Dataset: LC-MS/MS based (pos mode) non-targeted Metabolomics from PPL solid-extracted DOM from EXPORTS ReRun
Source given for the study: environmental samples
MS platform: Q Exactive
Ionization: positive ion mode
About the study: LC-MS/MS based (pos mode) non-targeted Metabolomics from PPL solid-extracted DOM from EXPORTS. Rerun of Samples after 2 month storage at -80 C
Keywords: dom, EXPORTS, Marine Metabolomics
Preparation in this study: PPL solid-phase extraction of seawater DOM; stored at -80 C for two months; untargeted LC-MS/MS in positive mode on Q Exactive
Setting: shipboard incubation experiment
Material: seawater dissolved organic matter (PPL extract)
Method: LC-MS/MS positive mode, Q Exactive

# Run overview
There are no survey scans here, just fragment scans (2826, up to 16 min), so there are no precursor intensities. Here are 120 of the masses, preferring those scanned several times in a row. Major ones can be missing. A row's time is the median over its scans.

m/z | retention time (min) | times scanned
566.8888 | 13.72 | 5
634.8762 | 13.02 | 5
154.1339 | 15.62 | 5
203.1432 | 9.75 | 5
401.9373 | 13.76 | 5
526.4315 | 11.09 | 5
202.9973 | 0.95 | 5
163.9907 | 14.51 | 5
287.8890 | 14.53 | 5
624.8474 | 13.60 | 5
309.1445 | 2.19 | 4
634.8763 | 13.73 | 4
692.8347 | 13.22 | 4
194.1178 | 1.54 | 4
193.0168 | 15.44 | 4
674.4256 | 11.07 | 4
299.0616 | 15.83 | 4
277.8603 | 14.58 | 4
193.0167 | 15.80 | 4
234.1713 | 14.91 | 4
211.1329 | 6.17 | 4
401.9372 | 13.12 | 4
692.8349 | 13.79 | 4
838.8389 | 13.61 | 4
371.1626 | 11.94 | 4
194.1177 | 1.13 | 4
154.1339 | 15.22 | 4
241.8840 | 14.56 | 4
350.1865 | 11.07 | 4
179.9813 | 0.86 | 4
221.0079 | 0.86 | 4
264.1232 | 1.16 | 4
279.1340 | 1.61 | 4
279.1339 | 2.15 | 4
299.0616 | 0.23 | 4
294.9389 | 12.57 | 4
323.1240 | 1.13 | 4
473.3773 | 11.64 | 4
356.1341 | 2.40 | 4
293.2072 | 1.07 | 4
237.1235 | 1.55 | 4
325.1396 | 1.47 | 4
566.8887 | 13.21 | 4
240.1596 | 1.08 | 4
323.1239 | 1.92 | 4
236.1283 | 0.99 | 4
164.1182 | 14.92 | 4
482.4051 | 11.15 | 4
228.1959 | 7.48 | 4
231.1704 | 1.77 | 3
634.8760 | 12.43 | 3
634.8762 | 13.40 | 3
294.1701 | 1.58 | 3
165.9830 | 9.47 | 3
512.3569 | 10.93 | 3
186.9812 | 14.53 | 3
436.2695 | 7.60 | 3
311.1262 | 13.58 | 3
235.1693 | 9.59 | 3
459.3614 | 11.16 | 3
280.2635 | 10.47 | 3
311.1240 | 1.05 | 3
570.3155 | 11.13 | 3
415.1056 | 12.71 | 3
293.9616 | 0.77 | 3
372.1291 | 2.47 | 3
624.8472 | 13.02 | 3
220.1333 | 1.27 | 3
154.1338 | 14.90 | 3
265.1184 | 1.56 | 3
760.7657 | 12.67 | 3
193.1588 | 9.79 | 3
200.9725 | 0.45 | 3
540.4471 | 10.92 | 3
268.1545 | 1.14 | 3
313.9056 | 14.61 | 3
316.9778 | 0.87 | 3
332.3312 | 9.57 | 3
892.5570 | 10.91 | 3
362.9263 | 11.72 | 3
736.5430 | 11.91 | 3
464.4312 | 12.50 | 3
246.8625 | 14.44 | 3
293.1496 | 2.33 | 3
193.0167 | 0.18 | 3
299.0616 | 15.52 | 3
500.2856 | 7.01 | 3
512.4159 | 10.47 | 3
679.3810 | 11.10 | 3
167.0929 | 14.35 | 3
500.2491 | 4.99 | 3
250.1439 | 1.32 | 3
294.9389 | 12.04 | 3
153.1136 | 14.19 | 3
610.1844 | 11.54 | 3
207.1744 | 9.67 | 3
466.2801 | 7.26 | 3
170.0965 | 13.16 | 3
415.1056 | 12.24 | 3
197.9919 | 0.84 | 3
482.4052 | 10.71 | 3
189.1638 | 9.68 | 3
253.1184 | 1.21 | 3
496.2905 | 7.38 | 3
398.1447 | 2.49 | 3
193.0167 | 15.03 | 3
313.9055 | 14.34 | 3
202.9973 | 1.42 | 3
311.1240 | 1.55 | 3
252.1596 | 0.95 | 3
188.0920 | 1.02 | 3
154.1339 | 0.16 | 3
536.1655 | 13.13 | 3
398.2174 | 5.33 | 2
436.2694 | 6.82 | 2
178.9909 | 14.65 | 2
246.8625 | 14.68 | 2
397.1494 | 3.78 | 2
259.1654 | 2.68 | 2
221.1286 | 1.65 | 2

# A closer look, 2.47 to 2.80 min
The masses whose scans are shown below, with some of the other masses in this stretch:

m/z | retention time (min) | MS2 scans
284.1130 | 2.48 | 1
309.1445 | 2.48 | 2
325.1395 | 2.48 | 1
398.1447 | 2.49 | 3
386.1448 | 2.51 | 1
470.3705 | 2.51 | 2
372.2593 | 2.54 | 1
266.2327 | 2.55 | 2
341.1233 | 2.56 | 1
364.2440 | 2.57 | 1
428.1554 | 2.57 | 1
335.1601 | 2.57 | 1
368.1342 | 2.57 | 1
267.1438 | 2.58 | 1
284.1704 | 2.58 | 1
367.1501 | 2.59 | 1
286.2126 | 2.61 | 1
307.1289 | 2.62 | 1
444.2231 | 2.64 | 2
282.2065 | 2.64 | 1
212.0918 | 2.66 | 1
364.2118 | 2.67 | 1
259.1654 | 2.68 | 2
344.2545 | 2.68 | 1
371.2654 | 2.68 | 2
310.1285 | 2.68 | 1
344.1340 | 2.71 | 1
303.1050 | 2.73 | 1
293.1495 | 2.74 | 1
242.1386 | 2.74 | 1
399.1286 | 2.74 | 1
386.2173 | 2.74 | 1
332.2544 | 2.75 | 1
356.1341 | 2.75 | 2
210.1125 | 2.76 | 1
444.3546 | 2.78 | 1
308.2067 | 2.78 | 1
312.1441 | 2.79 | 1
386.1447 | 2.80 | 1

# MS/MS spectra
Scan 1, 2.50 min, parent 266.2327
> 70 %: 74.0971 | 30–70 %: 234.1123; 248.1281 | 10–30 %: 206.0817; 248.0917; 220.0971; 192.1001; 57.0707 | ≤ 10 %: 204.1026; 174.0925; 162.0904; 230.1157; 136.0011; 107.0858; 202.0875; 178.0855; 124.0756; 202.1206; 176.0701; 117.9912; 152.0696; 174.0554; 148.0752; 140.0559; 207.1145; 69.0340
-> Best ion formula, uncertain: C13H32NO4+. This spectrum alone may not be enough to confirm it.

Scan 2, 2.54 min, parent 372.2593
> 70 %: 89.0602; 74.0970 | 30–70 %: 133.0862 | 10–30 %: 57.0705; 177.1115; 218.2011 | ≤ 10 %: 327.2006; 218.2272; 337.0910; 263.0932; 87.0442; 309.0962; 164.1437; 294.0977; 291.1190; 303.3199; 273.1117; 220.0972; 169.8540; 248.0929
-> Composition C16H38NO8+; not identified further. A better scan would help confirm this.

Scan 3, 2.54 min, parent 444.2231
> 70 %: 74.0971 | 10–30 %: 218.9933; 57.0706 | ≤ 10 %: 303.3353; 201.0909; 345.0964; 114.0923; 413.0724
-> Fragments with one fitting formula: 74.0971 C4H12N+. Formula candidates: C21H34NO9+ 0.35.

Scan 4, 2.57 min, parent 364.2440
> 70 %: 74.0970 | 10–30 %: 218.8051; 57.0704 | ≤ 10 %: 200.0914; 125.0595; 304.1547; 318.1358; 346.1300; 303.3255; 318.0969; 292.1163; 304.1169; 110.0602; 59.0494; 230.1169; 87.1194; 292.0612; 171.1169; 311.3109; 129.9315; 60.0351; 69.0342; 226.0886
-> Fragments with one fitting formula: 74.0970 C4H12N+, 57.0704 C4H9+.

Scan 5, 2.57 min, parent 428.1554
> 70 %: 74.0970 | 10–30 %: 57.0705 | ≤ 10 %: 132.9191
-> Best ion formula, uncertain: C19H26NO10+. Another ion of the same compound would help confirm this.

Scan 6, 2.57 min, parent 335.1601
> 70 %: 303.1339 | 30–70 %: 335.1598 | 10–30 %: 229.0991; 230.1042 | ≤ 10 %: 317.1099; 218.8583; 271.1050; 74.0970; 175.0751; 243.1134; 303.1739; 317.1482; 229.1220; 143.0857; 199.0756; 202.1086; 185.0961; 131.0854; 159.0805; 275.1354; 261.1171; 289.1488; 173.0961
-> Neutral losses: CH4O to 303.1339. Peaks explained: 303.1339 C16H19N2O4+, 74.0970 C4H12N+. Best ion formula, uncertain: C17H23N2O5+.

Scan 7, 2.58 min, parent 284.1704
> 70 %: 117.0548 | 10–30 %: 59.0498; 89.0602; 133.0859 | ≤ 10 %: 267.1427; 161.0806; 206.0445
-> Assigned product ions: 117.0548 C5H9O3+, 89.0602 C4H9O2+, 59.0498 C3H7O+. Likely formula C11H22O7 ([M+NH4]+, ion C11H26NO7+). Class: Carboxylic acids and derivatives.
Ranked candidates for C11H22O7 [M+NH4]+:
  COC(=O)COCCOCCOCCOCCO 19%
  none of these 81%

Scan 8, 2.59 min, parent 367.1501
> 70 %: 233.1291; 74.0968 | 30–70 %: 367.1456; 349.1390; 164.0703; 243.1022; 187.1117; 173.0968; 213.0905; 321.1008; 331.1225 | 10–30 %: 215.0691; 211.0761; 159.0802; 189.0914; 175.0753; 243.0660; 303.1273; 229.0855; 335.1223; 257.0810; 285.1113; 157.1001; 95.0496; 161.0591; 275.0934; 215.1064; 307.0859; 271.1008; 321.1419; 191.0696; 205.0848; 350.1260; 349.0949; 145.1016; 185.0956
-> Neutral losses: C8H13NO5 to 164.0703. Best ion formula, uncertain: C17H23N2O7+. Another ion of the same compound would help confirm this.

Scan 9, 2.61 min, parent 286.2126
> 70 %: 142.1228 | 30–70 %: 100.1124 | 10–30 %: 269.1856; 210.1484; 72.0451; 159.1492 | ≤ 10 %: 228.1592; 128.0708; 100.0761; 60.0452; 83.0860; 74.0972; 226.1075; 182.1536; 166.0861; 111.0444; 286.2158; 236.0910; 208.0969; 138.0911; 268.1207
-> Neutral losses: NH3 to 269.1856. Fragments: 210.1484 C12H20NO2+, 142.1228 C8H16NO+, 100.1124 C6H14N+. Likely formula C14H27N3O3 ([M+H]+, ion C14H28N3O3+).
Ranked candidates for C14H27N3O3 [M+H]+:
  CC(=O)NCCCCCCNC(=O)CCCCC(N)=O (in silico) 19%
  none of these 81%

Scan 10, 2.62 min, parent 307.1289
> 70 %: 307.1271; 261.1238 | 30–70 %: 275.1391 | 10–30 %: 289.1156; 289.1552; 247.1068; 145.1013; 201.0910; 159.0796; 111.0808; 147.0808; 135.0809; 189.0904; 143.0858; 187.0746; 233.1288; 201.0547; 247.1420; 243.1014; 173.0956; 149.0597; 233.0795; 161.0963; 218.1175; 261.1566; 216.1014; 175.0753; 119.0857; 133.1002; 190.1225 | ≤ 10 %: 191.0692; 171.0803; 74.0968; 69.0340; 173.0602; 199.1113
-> Neutral losses: CH2O2 to 261.1238, C2H2O3 to 233.1288. Fragments with one fitting formula: 145.1013 C11H13+, 143.0858 C11H11+, 135.0809 C9H11O+, 119.0857 C9H11+, 111.0808 C7H11O+.

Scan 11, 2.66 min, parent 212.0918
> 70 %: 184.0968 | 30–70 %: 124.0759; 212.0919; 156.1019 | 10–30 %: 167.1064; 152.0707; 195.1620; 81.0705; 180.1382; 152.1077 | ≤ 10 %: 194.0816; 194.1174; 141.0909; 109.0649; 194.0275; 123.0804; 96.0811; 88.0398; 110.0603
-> Assigned ions: 184.0968 C9H14NO3+, 156.1019 C8H14NO2+, 124.0759 C7H10NO+. Composition C10H14NO4+; not identified further.

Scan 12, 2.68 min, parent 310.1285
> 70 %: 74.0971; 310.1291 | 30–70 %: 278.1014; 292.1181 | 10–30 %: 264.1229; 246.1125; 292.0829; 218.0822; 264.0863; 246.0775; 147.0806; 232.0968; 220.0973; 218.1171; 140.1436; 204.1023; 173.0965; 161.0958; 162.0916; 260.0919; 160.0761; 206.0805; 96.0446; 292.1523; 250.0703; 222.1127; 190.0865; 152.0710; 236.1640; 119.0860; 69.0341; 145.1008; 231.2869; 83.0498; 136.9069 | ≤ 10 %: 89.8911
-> Neutral losses: H2O to 292.1181, CH2O2 to 264.1229, C2H6O to 264.0863, CH2O2 + H2O to 246.1125. Fragment formulas: 292.1181 C15H18NO5+, 74.0971 C4H12N+. Likely formula C15H19NO6 ([M+H]+, ion C15H20NO6+).

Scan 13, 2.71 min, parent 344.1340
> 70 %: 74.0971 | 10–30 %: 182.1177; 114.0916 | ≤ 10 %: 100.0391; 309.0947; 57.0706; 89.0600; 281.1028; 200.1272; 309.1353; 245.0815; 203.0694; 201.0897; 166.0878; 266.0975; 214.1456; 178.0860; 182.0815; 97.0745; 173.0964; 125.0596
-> Fragment formulas: 182.1177 C10H16NO2+, 74.0971 C4H12N+. Best ion formula, uncertain: C15H22NO8+.

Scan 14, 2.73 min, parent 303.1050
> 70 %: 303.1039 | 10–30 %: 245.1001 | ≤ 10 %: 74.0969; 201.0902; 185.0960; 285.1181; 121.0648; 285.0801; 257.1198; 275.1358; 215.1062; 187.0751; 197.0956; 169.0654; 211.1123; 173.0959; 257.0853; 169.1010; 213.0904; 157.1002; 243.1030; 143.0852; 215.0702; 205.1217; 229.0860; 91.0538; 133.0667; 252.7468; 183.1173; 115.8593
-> Fragments with one fitting formula: 121.0648 C8H9O+, 74.0969 C4H12N+.

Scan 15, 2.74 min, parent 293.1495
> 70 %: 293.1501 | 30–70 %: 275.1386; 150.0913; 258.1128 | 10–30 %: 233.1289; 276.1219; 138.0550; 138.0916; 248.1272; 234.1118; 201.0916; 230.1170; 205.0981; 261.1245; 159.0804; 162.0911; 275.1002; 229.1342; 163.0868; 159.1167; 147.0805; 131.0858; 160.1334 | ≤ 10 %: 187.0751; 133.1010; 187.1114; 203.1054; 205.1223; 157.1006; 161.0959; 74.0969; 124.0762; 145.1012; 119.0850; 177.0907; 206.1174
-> Neutral losses: H2O to 275.1386, CH4O to 261.1245, H2O + NH3 to 258.1128, C2H4O2 to 233.1289. Peaks explained: 258.1128 C15H16NO3+, 150.0913 C9H12NO+. Composition C15H21N2O4+; not identified further.
Ranked candidates for C15H20N2O4 [M+H]+:
  Bripiodionen, CC(C)C1OC(=C2C(=O)C(CC(N)=O)N=C2O)C=CC1C 11%
  Epiderstatin, CC1CC(C)C(O)=NC1=CC(=O)CC1CC(=O)N=C(O)C1 11%
  none of these 78%

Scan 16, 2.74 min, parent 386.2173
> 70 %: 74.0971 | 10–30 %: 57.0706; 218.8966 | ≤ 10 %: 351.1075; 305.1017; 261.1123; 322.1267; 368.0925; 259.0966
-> Fragments with one fitting formula: 74.0971 C4H12N+. Formula candidates: C19H32NO7+ 0.10.

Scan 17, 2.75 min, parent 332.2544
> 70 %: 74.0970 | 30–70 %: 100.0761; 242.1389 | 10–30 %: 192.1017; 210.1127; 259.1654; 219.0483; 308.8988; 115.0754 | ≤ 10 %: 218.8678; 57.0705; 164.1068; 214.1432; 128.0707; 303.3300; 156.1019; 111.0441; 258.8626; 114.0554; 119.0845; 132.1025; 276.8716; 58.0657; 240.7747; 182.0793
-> Fragments with one fitting formula: 128.0707 C6H10NO2+, 115.0754 C6H11O2+, 100.0761 C5H10NO+, 74.0970 C4H12N+, 57.0705 C4H9+. Formula candidates: C16H34N3O4+ 0.22.

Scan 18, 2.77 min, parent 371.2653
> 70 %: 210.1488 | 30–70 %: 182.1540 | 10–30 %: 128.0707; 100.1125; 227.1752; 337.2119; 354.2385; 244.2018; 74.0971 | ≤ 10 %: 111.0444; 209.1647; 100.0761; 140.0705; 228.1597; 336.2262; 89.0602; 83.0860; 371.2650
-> Assigned ions: 244.2018 C12H26N3O2+, 227.1752 C12H23N2O2+, 210.1488 C12H20NO2+, 182.1540 C11H20NO+, 128.0707 C6H10NO2+, 100.1125 C6H14N+. [M+H]+ of C18H34N4O4, probably N'-[6-[(6-amino-6-oxohexanoyl)amino]hexyl]hexanediamide, NC(=O)CCCCC(=O)NCCCCCCNC(=O)CCCCC(N)=O.
Ranked candidates for C18H34N4O4 [M+H]+:
  N'-[6-[(6-amino-6-oxohexanoyl)amino]hexyl]hexanediamide, NC(=O)CCCCC(=O)NCCCCCCNC(=O)CCCCC(N)=O 75%
  none of these 25%

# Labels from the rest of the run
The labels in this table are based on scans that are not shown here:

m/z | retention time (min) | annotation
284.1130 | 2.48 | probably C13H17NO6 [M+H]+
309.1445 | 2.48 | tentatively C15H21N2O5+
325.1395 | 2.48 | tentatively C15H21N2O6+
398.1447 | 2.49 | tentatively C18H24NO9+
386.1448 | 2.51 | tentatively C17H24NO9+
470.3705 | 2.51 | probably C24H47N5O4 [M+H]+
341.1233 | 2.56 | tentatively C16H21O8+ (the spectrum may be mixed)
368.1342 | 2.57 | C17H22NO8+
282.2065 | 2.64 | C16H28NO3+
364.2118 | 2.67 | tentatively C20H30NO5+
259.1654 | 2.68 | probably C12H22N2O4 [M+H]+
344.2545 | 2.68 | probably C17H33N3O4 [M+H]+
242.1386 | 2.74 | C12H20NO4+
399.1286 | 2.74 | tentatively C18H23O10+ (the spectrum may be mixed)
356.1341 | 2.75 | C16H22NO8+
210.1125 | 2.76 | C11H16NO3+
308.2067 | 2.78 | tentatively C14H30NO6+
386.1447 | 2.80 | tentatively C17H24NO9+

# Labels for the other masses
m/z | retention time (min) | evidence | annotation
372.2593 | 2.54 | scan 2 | probably C16H38NO8+
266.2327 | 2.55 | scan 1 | tentatively C13H32NO4+
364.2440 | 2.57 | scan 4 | unassigned
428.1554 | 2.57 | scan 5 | tentatively C19H26NO10+
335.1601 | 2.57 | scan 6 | tentatively C17H23N2O5+
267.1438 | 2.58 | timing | probably [M+H]+ of the molecule that gives 284.1704 (C11H22O7), in a PEG-type series, so probably a contaminant
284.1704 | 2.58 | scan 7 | probably C11H22O7 [M+NH4]+, in a PEG-type series, so probably a contaminant
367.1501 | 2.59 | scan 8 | tentatively C17H23N2O7+
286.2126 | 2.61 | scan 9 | probably C14H27N3O3 [M+H]+
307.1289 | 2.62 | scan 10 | unassigned
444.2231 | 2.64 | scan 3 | unassigned
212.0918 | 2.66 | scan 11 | C10H14NO4+
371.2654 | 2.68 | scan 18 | likely N'-[6-[(6-amino-6-oxohexanoyl)amino]hexyl]hexanediamide, C18H34N4O4 [M+H]+, usually a lab contaminant
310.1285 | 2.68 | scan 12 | probably C15H19NO6 [M+H]+
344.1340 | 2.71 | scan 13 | tentatively C15H22NO8+
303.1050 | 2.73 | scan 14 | unassigned
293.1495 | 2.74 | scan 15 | C15H21N2O4+
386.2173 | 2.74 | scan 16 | unassigned
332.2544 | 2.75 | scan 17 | unassigned
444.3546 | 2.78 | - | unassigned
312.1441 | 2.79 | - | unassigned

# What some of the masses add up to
- At 2.58 min, 2 masses probably come from one molecule, C11H22O7, in a PEG-type series, so probably a contaminant: 284.1704 [M+NH4]+ and 267.1438 [M+H]+.